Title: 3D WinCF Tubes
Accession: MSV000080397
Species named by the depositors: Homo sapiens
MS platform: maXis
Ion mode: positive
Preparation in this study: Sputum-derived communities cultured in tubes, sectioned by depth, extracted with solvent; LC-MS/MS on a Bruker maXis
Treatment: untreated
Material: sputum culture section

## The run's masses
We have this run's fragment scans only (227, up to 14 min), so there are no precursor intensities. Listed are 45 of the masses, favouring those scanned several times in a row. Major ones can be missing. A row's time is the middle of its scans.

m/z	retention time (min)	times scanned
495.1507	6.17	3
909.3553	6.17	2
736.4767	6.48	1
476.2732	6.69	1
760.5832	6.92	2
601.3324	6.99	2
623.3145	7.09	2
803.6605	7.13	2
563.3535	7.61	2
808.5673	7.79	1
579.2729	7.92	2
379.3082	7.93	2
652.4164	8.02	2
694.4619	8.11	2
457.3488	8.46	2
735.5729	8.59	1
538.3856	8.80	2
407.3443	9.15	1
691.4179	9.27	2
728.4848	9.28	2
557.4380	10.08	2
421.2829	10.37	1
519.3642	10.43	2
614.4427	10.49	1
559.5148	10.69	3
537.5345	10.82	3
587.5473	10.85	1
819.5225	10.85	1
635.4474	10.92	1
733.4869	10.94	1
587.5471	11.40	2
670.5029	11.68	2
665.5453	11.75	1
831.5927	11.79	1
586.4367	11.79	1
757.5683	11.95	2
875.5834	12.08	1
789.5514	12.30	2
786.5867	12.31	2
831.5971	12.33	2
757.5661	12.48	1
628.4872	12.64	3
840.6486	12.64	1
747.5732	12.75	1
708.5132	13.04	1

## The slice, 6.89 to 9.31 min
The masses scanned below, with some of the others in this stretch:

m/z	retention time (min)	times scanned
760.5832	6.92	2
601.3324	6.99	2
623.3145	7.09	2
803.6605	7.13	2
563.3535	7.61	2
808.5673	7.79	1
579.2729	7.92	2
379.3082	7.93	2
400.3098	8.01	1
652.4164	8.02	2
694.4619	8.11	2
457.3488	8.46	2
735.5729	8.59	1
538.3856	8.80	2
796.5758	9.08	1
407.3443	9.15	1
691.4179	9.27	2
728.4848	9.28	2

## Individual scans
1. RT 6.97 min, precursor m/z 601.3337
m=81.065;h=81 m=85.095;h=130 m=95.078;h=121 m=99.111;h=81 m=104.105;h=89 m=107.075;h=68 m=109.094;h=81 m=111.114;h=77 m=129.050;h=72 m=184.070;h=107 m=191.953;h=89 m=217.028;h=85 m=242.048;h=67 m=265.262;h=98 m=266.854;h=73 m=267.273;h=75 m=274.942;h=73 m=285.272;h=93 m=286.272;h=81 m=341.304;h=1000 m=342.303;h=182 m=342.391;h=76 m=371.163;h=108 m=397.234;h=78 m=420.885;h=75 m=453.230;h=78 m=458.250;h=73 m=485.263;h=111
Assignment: A weak lead: LPI 18:0, C27H53O12P, [M+H]+. (p = 0.58).
Peaks: 485.263: C25H42O7P+ | 397.234: C18H38O7P+ | 341.304: C21H41O3+

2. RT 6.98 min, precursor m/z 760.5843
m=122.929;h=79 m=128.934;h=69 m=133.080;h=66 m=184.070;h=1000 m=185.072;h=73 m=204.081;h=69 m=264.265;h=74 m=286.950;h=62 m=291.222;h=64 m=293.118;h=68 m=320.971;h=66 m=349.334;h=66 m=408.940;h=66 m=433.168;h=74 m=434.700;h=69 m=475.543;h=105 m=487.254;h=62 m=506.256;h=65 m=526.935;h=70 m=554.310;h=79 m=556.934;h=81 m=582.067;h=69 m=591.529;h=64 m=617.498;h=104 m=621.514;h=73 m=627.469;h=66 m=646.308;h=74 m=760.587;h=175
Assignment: Ion formula C42H83NO8P+; adduct and structure open.

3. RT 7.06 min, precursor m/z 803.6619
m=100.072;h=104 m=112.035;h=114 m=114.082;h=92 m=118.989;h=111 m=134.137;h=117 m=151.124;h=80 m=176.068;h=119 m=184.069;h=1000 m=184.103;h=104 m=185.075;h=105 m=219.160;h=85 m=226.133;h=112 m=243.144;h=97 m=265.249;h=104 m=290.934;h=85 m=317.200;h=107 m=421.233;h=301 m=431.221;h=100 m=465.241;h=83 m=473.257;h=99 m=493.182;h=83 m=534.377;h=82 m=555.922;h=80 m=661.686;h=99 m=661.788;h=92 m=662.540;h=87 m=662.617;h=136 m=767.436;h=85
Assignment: Ion formula probably C45H92N2O7P+.

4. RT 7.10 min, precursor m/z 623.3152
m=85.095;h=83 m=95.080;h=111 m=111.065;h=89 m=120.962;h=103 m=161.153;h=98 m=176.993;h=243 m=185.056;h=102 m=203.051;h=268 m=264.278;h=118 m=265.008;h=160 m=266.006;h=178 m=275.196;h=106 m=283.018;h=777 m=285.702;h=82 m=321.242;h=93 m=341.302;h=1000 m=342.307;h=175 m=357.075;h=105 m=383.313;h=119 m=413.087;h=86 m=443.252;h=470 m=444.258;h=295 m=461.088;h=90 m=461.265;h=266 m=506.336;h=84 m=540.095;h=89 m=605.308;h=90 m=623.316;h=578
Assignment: A weak lead: LPI 18:0, C27H53O12P, [M+Na]+. (p = 0.58).
Peaks: 623.316: C27H53NaO12P+ (precursor) | 605.308: C27H51NaO11P+ (loss of H2O) | 443.252: C21H41NaO6P+ | 341.302: C21H41O3+ | 321.242: C20H33O3+ | 275.196: C16H28NaO2+ | 203.051: C6H12NaO6+ | 161.153: C9H21O2+

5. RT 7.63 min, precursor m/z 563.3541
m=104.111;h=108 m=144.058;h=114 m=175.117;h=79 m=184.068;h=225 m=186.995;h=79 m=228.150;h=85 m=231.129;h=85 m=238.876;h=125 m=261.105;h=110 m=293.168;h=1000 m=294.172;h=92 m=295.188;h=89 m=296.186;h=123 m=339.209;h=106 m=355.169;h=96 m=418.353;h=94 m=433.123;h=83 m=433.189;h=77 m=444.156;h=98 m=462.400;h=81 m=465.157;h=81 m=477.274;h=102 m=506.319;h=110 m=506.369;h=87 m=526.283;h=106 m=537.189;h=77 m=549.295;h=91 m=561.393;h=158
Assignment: Ion formula C30H52NaO8+; adduct and structure open. This scan alone may not settle the call. Much of the strong signal is not assigned to this ion.

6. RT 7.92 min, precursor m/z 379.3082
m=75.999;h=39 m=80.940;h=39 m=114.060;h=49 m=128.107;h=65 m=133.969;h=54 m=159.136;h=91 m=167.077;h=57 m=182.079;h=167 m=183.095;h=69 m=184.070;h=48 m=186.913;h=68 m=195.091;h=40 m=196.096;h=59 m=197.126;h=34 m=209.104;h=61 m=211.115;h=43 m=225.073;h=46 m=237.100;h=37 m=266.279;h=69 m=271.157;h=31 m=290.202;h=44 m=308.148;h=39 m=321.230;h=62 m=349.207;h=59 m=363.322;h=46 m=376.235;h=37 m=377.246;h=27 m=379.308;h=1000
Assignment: Ion formula probably C24H40N2Na+. This scan alone may not settle the call.

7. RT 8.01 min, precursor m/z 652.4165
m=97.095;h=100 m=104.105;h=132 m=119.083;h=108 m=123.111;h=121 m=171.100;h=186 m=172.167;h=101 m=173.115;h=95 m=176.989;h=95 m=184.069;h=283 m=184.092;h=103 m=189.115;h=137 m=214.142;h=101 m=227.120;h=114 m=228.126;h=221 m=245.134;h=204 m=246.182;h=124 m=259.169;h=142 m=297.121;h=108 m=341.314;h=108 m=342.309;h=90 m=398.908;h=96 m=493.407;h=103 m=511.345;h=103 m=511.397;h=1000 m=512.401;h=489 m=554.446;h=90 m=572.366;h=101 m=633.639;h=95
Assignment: Ion formula probably C32H63NO10P+. This spectrum alone may not be enough to confirm it. (p = 0.62).
Peaks: 511.397: C30H55O6+ | 493.407: C27H57O7+ | 259.169: C17H23O2+ | 214.142: C11H20NO3+ | 173.115: C9H17O3+ | 171.100: C9H15O3+

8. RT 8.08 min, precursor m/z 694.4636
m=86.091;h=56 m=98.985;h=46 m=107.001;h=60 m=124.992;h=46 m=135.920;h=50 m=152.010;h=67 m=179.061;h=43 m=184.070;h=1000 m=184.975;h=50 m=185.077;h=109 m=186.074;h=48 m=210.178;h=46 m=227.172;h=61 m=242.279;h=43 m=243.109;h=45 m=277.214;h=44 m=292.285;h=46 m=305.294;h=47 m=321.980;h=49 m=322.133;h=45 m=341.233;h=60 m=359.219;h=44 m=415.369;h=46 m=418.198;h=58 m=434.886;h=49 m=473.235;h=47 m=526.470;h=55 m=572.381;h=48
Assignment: Ion formula probably C35H69NO10P+. This scan alone may not settle the call.

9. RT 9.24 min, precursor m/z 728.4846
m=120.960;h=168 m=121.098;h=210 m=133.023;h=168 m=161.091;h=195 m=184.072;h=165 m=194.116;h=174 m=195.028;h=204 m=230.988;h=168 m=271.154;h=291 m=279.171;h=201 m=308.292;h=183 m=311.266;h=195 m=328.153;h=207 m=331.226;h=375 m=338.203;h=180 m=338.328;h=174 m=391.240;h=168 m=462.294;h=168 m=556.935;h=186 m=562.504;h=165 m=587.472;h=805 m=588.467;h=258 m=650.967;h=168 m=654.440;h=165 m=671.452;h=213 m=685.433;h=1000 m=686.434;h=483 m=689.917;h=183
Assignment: Ion formula probably C39H71NO9P+. (p = 0.60).
Peaks: 462.294: C23H45NO6P+ | 331.226: C21H31O3+ | 308.292: C20H38NO+ | 271.154: C14H23O5+ | 230.988: C4H8O9P+ | 195.028: C9H7O5+ | 194.116: C11H16NO2+

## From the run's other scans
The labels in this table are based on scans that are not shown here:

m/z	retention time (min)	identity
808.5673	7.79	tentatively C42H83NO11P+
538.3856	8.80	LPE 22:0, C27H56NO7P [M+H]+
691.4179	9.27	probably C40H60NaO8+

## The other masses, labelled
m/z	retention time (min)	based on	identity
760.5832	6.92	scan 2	probably C42H83NO8P+
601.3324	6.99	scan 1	tentatively LPI 18:0, C27H53O12P [M+H]+
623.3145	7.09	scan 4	tentatively LPI 18:0, C27H53O12P [M+Na]+
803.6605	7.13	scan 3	tentatively C45H92N2O7P+
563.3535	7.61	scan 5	probably C30H52NaO8+ (the spectrum may be mixed)
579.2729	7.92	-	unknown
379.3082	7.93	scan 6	tentatively C24H40N2Na+
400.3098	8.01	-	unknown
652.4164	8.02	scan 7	tentatively C32H63NO10P+
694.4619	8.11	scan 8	tentatively C35H69NO10P+
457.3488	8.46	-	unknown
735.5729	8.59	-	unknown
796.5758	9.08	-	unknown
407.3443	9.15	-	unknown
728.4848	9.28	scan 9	tentatively C39H71NO9P+